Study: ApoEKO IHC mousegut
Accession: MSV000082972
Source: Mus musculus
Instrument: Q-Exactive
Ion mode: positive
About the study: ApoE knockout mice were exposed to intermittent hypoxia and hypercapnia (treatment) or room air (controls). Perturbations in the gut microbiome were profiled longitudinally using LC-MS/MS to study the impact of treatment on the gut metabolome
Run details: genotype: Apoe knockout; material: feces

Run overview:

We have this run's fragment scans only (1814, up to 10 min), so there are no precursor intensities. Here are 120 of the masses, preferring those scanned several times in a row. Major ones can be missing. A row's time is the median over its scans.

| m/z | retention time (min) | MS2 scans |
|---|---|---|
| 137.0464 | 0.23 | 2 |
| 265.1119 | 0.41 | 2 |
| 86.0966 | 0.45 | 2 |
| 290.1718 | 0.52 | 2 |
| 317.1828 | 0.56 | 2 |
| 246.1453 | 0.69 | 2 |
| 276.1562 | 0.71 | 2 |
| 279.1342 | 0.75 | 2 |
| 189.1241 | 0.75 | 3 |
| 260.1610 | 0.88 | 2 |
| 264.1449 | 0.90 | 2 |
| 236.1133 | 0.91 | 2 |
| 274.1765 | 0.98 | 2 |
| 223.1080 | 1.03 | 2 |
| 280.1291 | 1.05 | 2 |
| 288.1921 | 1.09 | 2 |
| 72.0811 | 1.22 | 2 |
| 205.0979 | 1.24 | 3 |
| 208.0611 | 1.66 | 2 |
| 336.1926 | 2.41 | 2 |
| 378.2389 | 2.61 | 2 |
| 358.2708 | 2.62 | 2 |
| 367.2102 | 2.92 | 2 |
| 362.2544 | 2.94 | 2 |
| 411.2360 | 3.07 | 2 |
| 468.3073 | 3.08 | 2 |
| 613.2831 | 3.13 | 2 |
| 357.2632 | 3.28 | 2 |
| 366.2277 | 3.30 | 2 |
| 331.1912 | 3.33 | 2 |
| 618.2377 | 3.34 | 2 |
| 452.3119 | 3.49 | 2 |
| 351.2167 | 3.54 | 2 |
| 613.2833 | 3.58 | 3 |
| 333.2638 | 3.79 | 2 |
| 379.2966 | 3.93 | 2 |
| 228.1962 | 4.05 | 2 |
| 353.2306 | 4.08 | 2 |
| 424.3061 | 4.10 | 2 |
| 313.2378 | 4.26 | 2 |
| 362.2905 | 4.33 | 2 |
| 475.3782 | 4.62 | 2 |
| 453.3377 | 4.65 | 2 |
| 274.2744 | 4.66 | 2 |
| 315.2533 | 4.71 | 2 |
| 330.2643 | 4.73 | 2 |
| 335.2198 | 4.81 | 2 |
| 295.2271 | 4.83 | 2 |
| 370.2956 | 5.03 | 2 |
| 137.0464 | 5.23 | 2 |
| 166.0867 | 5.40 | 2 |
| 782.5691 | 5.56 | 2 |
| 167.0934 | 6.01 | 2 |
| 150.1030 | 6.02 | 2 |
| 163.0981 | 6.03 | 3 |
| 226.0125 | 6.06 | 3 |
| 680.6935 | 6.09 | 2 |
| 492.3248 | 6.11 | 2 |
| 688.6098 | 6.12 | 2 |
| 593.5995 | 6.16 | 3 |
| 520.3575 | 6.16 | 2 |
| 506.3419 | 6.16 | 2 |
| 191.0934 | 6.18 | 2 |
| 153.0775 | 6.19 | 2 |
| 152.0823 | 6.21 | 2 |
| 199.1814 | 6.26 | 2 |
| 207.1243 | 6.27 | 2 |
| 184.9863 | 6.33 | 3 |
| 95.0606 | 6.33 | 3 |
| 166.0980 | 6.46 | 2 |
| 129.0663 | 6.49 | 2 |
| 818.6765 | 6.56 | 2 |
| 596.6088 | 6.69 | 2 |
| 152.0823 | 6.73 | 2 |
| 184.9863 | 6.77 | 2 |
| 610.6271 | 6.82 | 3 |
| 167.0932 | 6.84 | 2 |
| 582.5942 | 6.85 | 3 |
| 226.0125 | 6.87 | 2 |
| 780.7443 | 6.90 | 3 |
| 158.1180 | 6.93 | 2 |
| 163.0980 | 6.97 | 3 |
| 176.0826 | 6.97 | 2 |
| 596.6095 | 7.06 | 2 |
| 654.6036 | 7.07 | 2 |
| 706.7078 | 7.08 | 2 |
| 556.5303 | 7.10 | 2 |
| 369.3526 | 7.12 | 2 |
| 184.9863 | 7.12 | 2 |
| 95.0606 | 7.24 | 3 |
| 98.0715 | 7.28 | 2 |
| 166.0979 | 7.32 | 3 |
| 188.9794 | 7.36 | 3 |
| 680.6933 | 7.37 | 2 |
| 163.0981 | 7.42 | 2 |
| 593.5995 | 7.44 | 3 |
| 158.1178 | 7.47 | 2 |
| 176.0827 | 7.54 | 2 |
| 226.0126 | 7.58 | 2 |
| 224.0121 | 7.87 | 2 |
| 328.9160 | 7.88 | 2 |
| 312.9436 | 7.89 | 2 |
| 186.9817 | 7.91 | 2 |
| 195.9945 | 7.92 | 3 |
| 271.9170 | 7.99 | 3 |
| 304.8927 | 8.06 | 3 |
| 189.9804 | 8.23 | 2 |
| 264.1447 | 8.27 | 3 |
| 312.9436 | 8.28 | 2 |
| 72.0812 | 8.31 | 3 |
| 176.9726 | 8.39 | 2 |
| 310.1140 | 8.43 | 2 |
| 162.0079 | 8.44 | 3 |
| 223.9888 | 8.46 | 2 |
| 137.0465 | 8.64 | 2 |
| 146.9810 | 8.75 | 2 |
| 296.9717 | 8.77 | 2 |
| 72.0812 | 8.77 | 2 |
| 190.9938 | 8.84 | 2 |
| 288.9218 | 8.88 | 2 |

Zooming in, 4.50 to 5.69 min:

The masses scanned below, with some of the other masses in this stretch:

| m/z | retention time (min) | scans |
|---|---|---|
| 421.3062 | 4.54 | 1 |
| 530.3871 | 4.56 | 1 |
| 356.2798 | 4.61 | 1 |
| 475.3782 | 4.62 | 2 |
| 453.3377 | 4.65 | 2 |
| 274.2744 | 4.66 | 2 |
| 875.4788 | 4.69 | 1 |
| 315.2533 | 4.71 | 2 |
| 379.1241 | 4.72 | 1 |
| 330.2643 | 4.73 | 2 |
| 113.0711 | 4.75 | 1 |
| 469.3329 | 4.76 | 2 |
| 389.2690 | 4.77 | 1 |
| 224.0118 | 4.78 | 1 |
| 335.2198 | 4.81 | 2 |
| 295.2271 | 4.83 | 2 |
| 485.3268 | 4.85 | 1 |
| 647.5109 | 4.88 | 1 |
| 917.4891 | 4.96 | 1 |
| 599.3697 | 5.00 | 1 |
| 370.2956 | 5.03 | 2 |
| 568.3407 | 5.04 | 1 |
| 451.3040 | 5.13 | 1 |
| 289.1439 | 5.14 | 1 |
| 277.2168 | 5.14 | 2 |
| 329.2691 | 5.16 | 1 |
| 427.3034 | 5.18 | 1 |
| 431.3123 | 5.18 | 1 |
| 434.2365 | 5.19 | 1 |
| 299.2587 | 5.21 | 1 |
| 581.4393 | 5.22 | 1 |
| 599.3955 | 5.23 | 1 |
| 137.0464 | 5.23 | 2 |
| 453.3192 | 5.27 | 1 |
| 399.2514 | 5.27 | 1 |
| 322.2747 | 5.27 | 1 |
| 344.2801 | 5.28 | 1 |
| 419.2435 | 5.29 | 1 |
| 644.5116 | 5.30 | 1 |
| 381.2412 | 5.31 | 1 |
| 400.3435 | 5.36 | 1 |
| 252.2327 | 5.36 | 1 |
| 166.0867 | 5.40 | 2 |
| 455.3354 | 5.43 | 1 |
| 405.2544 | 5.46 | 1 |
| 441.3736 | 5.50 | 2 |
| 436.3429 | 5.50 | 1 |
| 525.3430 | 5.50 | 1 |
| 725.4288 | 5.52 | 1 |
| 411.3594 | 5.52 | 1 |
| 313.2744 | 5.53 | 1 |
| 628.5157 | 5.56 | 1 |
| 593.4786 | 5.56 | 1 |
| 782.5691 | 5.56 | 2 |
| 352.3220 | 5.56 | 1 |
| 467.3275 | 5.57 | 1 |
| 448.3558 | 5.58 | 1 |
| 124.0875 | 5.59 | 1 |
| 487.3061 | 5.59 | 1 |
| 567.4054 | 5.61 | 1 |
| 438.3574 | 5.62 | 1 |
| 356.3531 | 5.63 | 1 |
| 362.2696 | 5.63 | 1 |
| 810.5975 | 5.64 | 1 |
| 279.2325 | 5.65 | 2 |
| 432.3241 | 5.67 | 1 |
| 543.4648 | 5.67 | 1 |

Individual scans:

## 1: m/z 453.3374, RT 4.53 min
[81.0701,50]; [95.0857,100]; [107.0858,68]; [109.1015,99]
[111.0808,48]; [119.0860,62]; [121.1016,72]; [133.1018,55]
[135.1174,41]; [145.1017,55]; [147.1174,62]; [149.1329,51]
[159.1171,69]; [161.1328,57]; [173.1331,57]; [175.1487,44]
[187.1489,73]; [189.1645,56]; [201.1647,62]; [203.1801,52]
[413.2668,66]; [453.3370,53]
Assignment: Composition C30H45O3+; not identified further.
Peak formulas, by exact mass: 81.0701 C6H9+; 95.0857 C7H11+; 107.0858 C8H11+; 109.1015 C8H13+; 111.0808 C7H11O+; 119.0860 C9H11+; 121.1016 C9H13+; 133.1018 C10H13+; 135.1174 C10H15+; 145.1017 C11H13+; 147.1174 C11H15+; 149.1329 C11H17+; 159.1171 C12H15+; 161.1328 C12H17+; 173.1331 C13H17+; 175.1487 C13H19+; 187.1489 C14H19+; 189.1645 C14H21+; 201.1647 C15H21+; 203.1801 C15H23+; 453.3370 C30H45O3+ precursor

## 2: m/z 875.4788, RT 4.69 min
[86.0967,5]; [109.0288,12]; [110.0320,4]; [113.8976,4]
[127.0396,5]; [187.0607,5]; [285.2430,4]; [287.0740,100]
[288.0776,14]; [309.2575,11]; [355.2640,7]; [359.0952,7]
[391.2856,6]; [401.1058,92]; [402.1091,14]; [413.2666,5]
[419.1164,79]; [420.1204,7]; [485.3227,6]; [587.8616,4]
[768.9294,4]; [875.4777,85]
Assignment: Ion C45H72NaO15+, likely [M+Na]+ of C45H72O15; structure open.
Peak formulas, by exact mass: 109.0288 C6H5O2+; 127.0396 C6H7O3+; 187.0607 C8H11O5+; 285.2430 C17H33O3+; 287.0740 C10H16NaO8+; 355.2640 C24H35O2+; 359.0952 C13H20NaO10+; 391.2856 C24H39O4+; 401.1058 C15H22NaO11+; 413.2666 C24H38NaO4+; 419.1164 C15H24NaO12+; 875.4777 C45H72NaO15+ precursor

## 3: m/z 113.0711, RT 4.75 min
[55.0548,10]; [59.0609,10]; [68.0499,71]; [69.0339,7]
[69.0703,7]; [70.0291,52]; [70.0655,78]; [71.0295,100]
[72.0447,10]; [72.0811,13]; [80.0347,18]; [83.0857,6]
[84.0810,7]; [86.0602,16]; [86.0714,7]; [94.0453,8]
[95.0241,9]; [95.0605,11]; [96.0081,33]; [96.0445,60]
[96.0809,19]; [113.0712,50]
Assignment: Ion formula probably C5H9N2O+.
Peak formulas, by exact mass: 55.0548 C4H7+ (CH2N2O lost); 59.0609 C2H7N2+ (C3H2O lost); 68.0499 C4H6N+ (CH3NO lost); 69.0339 C4H5O+ (CH4N2 lost); 70.0291 C3H4NO+ (C2H5N lost); 70.0655 C4H8N+ (HNCO lost); 72.0447 C3H6NO+ (C2H3N lost); 86.0602 C4H8NO+ (HCN lost); 95.0605 C5H7N2+ (H2O lost); 96.0445 C5H6NO+ (NH3 lost); 113.0712 C5H9N2O+ precursor

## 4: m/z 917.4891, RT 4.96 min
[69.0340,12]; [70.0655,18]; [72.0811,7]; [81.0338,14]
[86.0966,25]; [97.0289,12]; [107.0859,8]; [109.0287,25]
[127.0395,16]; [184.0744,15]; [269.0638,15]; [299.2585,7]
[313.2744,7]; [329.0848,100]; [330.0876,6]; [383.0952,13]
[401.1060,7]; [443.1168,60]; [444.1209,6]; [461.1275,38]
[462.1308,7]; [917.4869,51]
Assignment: By mass alone: 127.0395 C6H7O3+, 109.0287 C6H5O2+, 107.0859 C8H11+, 97.0289 C5H5O2+, 86.0966 C5H12N+, 81.0338 C5H5O+, 72.0811 C4H10N+, 70.0655 C4H8N+, 69.0340 C4H5O+. Formula: undetermined. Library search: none.

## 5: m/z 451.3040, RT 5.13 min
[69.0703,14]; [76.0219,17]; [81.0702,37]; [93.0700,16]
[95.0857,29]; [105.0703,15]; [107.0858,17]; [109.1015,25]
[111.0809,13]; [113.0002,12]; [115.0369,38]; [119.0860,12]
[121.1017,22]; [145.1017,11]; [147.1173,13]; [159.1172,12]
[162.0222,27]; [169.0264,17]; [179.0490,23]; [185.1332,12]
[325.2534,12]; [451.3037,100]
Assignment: By mass alone: 159.1172 C12H15+, 147.1173 C11H15+, 145.1017 C11H13+, 121.1017 C9H13+, 119.0860 C9H11+, 111.0809 C7H11O+, 109.1015 C8H13+, 107.0858 C8H11+, 105.0703 C8H9+, 95.0857 C7H11+, 93.0700 C7H9+, 81.0702 C6H9+, 69.0703 C5H9+. Formula: undetermined. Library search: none.

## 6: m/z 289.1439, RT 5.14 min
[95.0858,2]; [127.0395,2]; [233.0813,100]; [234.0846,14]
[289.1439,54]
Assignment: Composition C17H21O4+; not identified further. A better scan would help confirm this.
Peak formulas, by exact mass: 233.0813 C13H13O4+ (C4H8 lost); 289.1439 C17H21O4+ precursor

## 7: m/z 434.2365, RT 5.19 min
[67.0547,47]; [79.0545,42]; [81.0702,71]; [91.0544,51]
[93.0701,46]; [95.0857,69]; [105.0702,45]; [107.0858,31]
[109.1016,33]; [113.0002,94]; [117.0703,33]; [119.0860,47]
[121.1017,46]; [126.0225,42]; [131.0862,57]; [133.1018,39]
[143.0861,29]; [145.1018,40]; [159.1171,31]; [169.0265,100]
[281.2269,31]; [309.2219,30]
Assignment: By mass alone: 159.1171 C12H15+, 145.1018 C11H13+, 143.0861 C11H11+, 133.1018 C10H13+, 131.0862 C10H11+, 121.1017 C9H13+, 119.0860 C9H11+, 117.0703 C9H9+, 109.1016 C8H13+, 107.0858 C8H11+, 105.0702 C8H9+, 95.0857 C7H11+, 93.0701 C7H9+, 91.0544 C7H7+, 81.0702 C6H9+, 79.0545 C6H7+, 67.0547 C5H7+. Tentative formulas, best first: C18H37NNaO9+ 0.20. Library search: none.

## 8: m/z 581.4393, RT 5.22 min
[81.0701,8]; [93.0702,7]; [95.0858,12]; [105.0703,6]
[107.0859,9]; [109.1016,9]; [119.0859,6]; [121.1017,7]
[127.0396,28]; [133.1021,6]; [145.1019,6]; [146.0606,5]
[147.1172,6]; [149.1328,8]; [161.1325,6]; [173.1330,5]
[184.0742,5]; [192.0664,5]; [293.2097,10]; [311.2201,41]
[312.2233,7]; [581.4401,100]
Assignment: Ion C32H62NaO7+, likely [M+Na]+ of C32H62O7; structure open. A better scan would help confirm this.
Peak formulas, by exact mass: 81.0701 C6H9+; 93.0702 C7H9+; 95.0858 C7H11+; 105.0703 C8H9+; 107.0859 C8H11+; 109.1016 C8H13+; 119.0859 C9H11+; 121.1017 C9H13+; 127.0396 C6H7O3+; 133.1021 C10H13+; 145.1019 C11H13+; 147.1172 C11H15+; 149.1328 C11H17+; 161.1325 C12H17+; 173.1330 C13H17+; 293.2097 C16H30NaO3+; 311.2201 C16H32NaO4+; 581.4401 C32H62NaO7+ precursor

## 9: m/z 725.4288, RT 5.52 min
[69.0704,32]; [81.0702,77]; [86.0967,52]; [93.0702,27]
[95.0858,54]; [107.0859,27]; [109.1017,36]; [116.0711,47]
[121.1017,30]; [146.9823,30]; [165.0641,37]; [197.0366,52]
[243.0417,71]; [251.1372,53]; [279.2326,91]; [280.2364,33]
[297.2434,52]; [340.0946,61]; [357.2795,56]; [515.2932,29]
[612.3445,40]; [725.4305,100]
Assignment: By mass alone: 121.1017 C9H13+, 116.0711 C5H10NO2+, 109.1017 C8H13+, 107.0859 C8H11+, 95.0858 C7H11+, 93.0702 C7H9+, 86.0967 C5H12N+, 81.0702 C6H9+, 69.0704 C5H9+. Formula: undetermined. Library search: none.

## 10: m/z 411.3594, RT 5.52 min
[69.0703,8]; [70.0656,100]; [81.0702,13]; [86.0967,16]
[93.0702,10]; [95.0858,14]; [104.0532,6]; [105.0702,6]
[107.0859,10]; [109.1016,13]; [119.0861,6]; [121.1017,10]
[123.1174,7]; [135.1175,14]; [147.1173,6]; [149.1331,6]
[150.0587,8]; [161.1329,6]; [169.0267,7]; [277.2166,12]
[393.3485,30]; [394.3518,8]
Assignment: Formula only (level 4): C24H46N2O3, [M+H]+.
Peak formulas, by exact mass: 69.0703 C5H9+; 70.0656 C4H8N+; 81.0702 C6H9+; 86.0967 C5H12N+; 93.0702 C7H9+; 95.0858 C7H11+; 105.0702 C8H9+; 107.0859 C8H11+; 109.1016 C8H13+; 119.0861 C9H11+; 121.1017 C9H13+; 123.1174 C9H15+; 135.1175 C10H15+; 147.1173 C11H15+; 149.1331 C11H17+; 161.1329 C12H17+; 393.3485 C24H45N2O2+ (H2O lost)

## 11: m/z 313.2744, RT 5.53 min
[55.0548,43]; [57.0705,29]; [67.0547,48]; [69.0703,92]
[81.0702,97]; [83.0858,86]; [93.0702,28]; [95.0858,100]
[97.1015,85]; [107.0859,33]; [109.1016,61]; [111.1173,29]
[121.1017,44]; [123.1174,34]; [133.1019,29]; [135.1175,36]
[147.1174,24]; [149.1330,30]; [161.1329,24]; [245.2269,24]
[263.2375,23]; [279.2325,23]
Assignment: Composition C19H37O3+; not identified further. Class: Fatty Acyls.
Peak formulas, by exact mass: 55.0548 C4H7+; 57.0705 C4H9+; 67.0547 C5H7+; 69.0703 C5H9+; 81.0702 C6H9+; 83.0858 C6H11+; 93.0702 C7H9+; 95.0858 C7H11+; 97.1015 C7H13+; 107.0859 C8H11+; 109.1016 C8H13+; 111.1173 C8H15+; 121.1017 C9H13+; 123.1174 C9H15+; 133.1019 C10H13+; 135.1175 C10H15+; 147.1174 C11H15+; 149.1330 C11H17+; 161.1329 C12H17+; 245.2269 C18H29+; 263.2375 C18H31O+; 279.2325 C18H31O2+

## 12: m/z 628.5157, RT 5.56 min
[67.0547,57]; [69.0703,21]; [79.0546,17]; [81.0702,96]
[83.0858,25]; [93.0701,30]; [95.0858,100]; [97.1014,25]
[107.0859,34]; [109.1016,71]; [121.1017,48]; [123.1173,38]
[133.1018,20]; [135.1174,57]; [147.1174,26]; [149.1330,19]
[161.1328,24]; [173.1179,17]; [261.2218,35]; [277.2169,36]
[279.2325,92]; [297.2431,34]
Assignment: Ion C36H70NO7+, likely [M+NH4]+ of C36H66O7; structure open.
Peak formulas, by exact mass: 67.0547 C5H7+; 69.0703 C5H9+; 79.0546 C6H7+; 81.0702 C6H9+; 83.0858 C6H11+; 93.0701 C7H9+; 95.0858 C7H11+; 97.1014 C7H13+; 107.0859 C8H11+; 109.1016 C8H13+; 121.1017 C9H13+; 123.1173 C9H15+; 133.1018 C10H13+; 135.1174 C10H15+; 147.1174 C11H15+; 149.1330 C11H17+; 161.1328 C12H17+; 173.1179 C9H17O3+; 261.2218 C18H29O+; 277.2169 C18H29O2+; 279.2325 C18H31O2+; 297.2431 C18H33O3+

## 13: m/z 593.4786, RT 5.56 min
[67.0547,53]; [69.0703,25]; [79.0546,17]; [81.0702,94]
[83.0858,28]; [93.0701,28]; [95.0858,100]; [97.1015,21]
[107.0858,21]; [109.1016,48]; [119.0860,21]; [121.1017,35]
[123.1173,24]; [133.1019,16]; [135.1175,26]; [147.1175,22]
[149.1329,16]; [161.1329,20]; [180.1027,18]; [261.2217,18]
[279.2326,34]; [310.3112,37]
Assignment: Comes out with scan 12, and the two masses fit one molecule, C36H66O7, as [M+NH4]+ there and [M+H-H2O]+ here. That would make the ion C36H65O6+.
Peak formulas, by exact mass: 67.0547 C5H7+; 69.0703 C5H9+; 79.0546 C6H7+; 81.0702 C6H9+; 83.0858 C6H11+; 93.0701 C7H9+; 95.0858 C7H11+; 97.1015 C7H13+; 107.0858 C8H11+; 109.1016 C8H13+; 119.0860 C9H11+; 121.1017 C9H13+; 123.1173 C9H15+; 133.1019 C10H13+; 135.1175 C10H15+; 147.1175 C11H15+; 149.1329 C11H17+; 161.1329 C12H17+; 261.2217 C18H29O+; 279.2326 C18H31O2+

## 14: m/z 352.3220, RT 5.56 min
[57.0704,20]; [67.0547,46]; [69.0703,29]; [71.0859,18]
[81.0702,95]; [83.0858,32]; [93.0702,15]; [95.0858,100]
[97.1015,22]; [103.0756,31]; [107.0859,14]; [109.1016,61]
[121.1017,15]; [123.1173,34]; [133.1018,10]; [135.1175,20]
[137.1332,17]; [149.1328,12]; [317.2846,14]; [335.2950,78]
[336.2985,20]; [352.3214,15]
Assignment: Composition C22H42NO2+; not identified further.
Peak formulas, by exact mass: 57.0704 C4H9+; 67.0547 C5H7+; 69.0703 C5H9+; 71.0859 C5H11+; 81.0702 C6H9+; 83.0858 C6H11+; 93.0702 C7H9+; 95.0858 C7H11+; 97.1015 C7H13+; 103.0756 C5H11O2+; 107.0859 C8H11+; 109.1016 C8H13+; 121.1017 C9H13+; 123.1173 C9H15+; 133.1018 C10H13+; 135.1175 C10H15+; 137.1332 C10H17+; 149.1328 C11H17+; 317.2846 C22H37O+ (H2O + NH3 lost); 335.2950 C22H39O2+ (NH3 lost); 352.3214 C22H42NO2+ precursor

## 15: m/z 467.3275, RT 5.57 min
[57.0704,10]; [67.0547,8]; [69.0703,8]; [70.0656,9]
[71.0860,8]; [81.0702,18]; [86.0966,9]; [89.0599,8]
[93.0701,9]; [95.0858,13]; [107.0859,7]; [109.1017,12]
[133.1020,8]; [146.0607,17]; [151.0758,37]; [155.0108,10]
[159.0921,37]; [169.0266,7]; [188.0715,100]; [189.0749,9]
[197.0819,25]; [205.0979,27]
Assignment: A weak lead: FA 18:2 amide of tryptophan, C29H42N2O3, [M+H]+.
Peak formulas, by exact mass: 57.0704 C4H9+; 67.0547 C5H7+; 69.0703 C5H9+; 70.0656 C4H8N+; 71.0860 C5H11+; 81.0702 C6H9+; 86.0966 C5H12N+; 93.0701 C7H9+; 95.0858 C7H11+; 107.0859 C8H11+; 109.1017 C8H13+; 133.1020 C10H13+; 146.0607 C9H8NO+; 151.0758 C9H11O2+; 159.0921 C10H11N2+; 188.0715 C11H10NO2+; 205.0979 C11H13N2O2+

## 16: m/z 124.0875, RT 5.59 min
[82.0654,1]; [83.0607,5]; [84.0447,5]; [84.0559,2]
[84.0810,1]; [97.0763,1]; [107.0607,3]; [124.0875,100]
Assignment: Composition C6H10N3+; not identified further. Class: Diazines.
Peak formulas, by exact mass: 82.0654 C5H8N+ (CH2N2 lost); 83.0607 C4H7N2+ (C2H3N lost); 84.0559 C3H6N3+ (C3H4 lost); 84.0810 C5H10N+ (CN2 lost); 97.0763 C5H9N2+ (HCN lost); 107.0607 C6H7N2+ (NH3 lost); 124.0875 C6H10N3+ precursor

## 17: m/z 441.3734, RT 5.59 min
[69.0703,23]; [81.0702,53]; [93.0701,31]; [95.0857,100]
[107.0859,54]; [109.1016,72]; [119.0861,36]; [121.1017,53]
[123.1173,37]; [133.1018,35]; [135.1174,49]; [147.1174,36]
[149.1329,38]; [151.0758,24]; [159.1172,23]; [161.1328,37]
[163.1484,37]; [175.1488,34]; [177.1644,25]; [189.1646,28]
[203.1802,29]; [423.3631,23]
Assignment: Neutral formula C30H48O2 ([M+H]+); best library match 22-Hydoxy-2-hopen-1-one, SMILES CC(C)(O)C1CCC2(C)C1CCC1(C)C2CCC2C3(C)C(=O)C=CC(C)(C)C3CCC21C. Could also be Soyaspongenol C (CC1(C)C=CC2(C)CCC3(C)C(=CCC4C5(C)CCC(O)C(C)(CO)C5CCC43C)C2C1).
Peak formulas, by exact mass: 69.0703 C5H9+; 81.0702 C6H9+; 93.0701 C7H9+; 95.0857 C7H11+; 107.0859 C8H11+; 109.1016 C8H13+; 119.0861 C9H11+; 121.1017 C9H13+; 123.1173 C9H15+; 133.1018 C10H13+; 135.1174 C10H15+; 147.1174 C11H15+; 149.1329 C11H17+; 159.1172 C12H15+; 161.1328 C12H17+; 163.1484 C12H19+; 175.1488 C13H19+; 177.1644 C13H21+; 189.1646 C14H21+; 203.1802 C15H23+; 423.3631 C30H47O+ (H2O lost)

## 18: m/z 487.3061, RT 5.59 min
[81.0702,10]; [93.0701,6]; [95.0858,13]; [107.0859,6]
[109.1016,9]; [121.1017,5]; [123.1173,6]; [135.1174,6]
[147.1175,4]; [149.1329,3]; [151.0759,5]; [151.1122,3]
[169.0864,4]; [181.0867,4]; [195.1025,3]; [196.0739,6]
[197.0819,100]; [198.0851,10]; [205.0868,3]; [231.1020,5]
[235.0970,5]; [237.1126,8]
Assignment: Composition C29H43O6+; not identified further. Class: Prenol lipids.
Peak formulas, by exact mass: 81.0702 C6H9+; 93.0701 C7H9+; 95.0858 C7H11+; 107.0859 C8H11+; 109.1016 C8H13+; 121.1017 C9H13+; 123.1173 C9H15+; 135.1174 C10H15+; 151.0759 C9H11O2+; 181.0867 C10H13O3+; 197.0819 C10H13O4+; 231.1020 C14H15O3+; 235.0970 C13H15O4+; 237.1126 C13H17O4+

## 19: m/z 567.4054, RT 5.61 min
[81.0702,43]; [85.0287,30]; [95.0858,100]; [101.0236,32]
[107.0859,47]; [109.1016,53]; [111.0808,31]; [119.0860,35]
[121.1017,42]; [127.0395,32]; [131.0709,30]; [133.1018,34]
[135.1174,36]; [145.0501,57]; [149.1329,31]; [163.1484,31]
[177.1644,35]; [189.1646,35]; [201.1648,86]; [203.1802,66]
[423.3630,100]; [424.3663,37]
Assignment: Composition C36H55O5+; not identified further. Class: Prenol lipids.
Peak formulas, by exact mass: 81.0702 C6H9+; 85.0287 C4H5O2+; 95.0858 C7H11+; 101.0236 C4H5O3+; 107.0859 C8H11+; 109.1016 C8H13+; 111.0808 C7H11O+; 119.0860 C9H11+; 121.1017 C9H13+; 127.0395 C6H7O3+; 131.0709 C6H11O3+; 133.1018 C10H13+; 135.1174 C10H15+; 145.0501 C6H9O4+; 149.1329 C11H17+; 163.1484 C12H19+; 177.1644 C13H21+; 189.1646 C14H21+; 201.1648 C15H21+; 203.1802 C15H23+; 423.3630 C30H47O+

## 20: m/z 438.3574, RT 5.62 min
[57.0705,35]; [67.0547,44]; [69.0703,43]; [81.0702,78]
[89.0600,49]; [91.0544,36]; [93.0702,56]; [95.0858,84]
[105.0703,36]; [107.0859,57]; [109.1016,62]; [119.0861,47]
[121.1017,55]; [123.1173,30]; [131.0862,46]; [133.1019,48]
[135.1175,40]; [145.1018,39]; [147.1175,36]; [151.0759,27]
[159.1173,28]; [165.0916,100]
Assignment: Ion formula probably C26H48NO4+. This ion alone may not settle the call.
Peak formulas, by exact mass: 57.0705 C4H9+; 67.0547 C5H7+; 69.0703 C5H9+; 81.0702 C6H9+; 91.0544 C7H7+; 93.0702 C7H9+; 95.0858 C7H11+; 105.0703 C8H9+; 107.0859 C8H11+; 109.1016 C8H13+; 119.0861 C9H11+; 121.1017 C9H13+; 123.1173 C9H15+; 131.0862 C10H11+; 133.1019 C10H13+; 135.1175 C10H15+; 145.1018 C11H13+; 147.1175 C11H15+; 151.0759 C9H11O2+; 159.1173 C12H15+; 165.0916 C10H13O2+

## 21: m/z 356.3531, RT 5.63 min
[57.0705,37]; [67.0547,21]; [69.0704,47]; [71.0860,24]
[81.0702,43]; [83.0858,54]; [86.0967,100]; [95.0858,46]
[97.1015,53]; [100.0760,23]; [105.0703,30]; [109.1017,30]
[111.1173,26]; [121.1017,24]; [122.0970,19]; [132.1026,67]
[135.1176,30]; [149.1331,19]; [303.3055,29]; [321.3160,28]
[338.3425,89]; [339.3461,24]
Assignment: Ion C22H46NO2+, likely [M+H]+ of C22H45NO2; structure open.
Peak formulas, by exact mass: 57.0705 C4H9+; 67.0547 C5H7+; 69.0704 C5H9+; 71.0860 C5H11+; 81.0702 C6H9+; 83.0858 C6H11+; 86.0967 C5H12N+; 95.0858 C7H11+; 97.1015 C7H13+; 100.0760 C5H10NO+; 105.0703 C8H9+; 109.1017 C8H13+; 111.1173 C8H15+; 121.1017 C9H13+; 122.0970 C8H12N+; 132.1026 C6H14NO2+; 135.1176 C10H15+; 149.1331 C11H17+; 303.3055 C22H39+ (2 H2O + NH3 lost); 321.3160 C22H41O+ (H2O + NH3 lost); 338.3425 C22H44NO+ (H2O lost)

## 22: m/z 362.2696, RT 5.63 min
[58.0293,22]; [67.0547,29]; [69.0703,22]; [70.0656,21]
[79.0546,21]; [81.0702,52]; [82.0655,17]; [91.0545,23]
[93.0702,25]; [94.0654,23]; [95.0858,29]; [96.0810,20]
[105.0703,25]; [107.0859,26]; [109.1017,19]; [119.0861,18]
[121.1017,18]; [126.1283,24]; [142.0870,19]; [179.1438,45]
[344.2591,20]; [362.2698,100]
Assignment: Composition C22H36NO3+; not identified further.
Peak formulas, by exact mass: 58.0293 C2H4NO+; 67.0547 C5H7+; 69.0703 C5H9+; 70.0656 C4H8N+; 79.0546 C6H7+; 81.0702 C6H9+; 82.0655 C5H8N+; 91.0545 C7H7+; 93.0702 C7H9+; 94.0654 C6H8N+; 95.0858 C7H11+; 96.0810 C6H10N+; 105.0703 C8H9+; 107.0859 C8H11+; 109.1017 C8H13+; 119.0861 C9H11+; 121.1017 C9H13+; 126.1283 C8H16N+; 142.0870 C7H12NO2+; 179.1438 C12H19O+; 344.2591 C22H34NO2+ (H2O lost); 362.2698 C22H36NO3+ precursor

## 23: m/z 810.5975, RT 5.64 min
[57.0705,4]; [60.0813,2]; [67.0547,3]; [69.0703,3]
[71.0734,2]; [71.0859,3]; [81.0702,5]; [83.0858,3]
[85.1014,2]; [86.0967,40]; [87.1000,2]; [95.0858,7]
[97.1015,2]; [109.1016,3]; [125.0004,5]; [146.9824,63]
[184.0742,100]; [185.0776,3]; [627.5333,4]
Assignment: By mass alone: 95.0858 C7H11+, 86.0967 C5H12N+, 81.0702 C6H9+. Formula: undetermined. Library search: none.

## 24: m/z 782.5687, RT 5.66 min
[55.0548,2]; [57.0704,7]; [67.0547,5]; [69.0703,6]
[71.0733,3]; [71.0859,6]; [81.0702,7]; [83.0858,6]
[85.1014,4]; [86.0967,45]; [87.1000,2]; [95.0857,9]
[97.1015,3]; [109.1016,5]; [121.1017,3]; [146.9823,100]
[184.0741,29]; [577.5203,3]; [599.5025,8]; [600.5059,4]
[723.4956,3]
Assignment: [M+Na]+ of PC 34:1, C42H82NO8P.
Peak formulas, by exact mass: 57.0704 C4H9+; 67.0547 C5H7+; 69.0703 C5H9+; 71.0859 C5H11+; 81.0702 C6H9+; 83.0858 C6H11+; 86.0967 C5H12N+; 95.0857 C7H11+; 109.1016 C8H13+; 146.9823 C2H5NaO4P+; 599.5025 C37H68NaO4+

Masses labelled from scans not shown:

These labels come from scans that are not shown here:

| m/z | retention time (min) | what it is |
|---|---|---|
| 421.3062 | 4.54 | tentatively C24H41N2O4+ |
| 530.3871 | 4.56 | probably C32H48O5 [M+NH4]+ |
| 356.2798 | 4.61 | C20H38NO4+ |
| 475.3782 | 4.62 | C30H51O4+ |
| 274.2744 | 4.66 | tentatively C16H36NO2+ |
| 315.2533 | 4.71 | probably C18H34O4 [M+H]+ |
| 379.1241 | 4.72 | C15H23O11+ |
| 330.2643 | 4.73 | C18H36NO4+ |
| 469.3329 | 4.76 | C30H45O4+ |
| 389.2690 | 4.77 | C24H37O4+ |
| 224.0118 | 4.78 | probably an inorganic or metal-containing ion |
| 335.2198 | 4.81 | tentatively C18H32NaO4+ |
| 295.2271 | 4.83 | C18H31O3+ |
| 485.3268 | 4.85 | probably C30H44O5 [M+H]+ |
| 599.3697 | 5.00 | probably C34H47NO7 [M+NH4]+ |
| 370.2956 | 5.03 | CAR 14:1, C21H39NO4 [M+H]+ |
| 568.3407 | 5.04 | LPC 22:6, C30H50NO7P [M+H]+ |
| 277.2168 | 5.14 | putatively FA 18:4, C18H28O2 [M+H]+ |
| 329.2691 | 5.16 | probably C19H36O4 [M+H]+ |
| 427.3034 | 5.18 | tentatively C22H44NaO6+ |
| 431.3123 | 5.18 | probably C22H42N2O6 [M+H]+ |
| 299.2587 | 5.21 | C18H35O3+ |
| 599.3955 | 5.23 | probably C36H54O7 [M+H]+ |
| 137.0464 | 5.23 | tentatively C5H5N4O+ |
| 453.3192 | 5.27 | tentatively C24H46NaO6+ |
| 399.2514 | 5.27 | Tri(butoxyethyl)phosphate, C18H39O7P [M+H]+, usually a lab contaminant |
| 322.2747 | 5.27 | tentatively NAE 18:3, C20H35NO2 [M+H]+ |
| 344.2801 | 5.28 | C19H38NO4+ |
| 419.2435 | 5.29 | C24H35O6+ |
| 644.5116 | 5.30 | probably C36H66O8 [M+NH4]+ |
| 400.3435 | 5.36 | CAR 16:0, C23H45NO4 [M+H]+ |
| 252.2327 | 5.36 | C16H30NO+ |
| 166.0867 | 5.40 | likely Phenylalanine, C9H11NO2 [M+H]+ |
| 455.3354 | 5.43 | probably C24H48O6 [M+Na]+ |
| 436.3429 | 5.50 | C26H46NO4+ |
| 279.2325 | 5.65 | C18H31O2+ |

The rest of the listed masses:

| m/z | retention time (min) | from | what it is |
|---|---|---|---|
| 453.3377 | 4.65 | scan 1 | C30H45O3+ |
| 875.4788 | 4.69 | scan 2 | probably C45H72O15 [M+Na]+ |
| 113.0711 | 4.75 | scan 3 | tentatively C5H9N2O+ |
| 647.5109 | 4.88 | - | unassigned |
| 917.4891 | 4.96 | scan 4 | unassigned |
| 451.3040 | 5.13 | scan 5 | unassigned |
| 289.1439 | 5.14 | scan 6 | probably C17H21O4+ |
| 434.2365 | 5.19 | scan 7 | unassigned |
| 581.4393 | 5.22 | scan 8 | probably C32H62O7 [M+Na]+ |
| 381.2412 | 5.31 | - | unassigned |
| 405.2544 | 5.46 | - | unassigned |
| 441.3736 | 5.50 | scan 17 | putatively 22-Hydoxy-2-hopen-1-one or an isomer, C30H48O2 [M+H]+ |
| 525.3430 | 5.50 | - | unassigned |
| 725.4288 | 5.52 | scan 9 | unassigned |
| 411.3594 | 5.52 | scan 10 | probably C24H46N2O3 [M+H]+ |
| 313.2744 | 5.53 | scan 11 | C19H37O3+ |
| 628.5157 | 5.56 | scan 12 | probably C36H66O7 [M+NH4]+ |
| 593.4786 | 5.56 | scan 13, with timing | probably [M+H-H2O]+ of the molecule that gives 628.5157 (C36H66O7) |
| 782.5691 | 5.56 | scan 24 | PC 34:1, C42H82NO8P [M+Na]+ |
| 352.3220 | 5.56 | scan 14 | C22H42NO2+ |
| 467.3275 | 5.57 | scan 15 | tentatively FA 18:2 amide of tryptophan, C29H42N2O3 [M+H]+ |
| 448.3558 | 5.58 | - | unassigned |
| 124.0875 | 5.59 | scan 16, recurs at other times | C6H10N3+ (perhaps background, or a peak's tail) |
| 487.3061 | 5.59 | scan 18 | C29H43O6+ |
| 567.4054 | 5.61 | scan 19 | C36H55O5+ |
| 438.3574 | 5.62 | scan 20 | tentatively C26H48NO4+ |
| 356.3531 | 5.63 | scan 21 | probably C22H45NO2 [M+H]+ |
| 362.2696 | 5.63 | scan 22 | C22H36NO3+ |
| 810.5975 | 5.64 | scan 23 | unassigned |
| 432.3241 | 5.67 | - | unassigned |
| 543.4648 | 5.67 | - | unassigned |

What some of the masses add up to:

- At 5.56 min, 2 masses probably come from one molecule, C36H66O7: 628.5157 [M+NH4]+ and 593.4786 [M+H-H2O]+.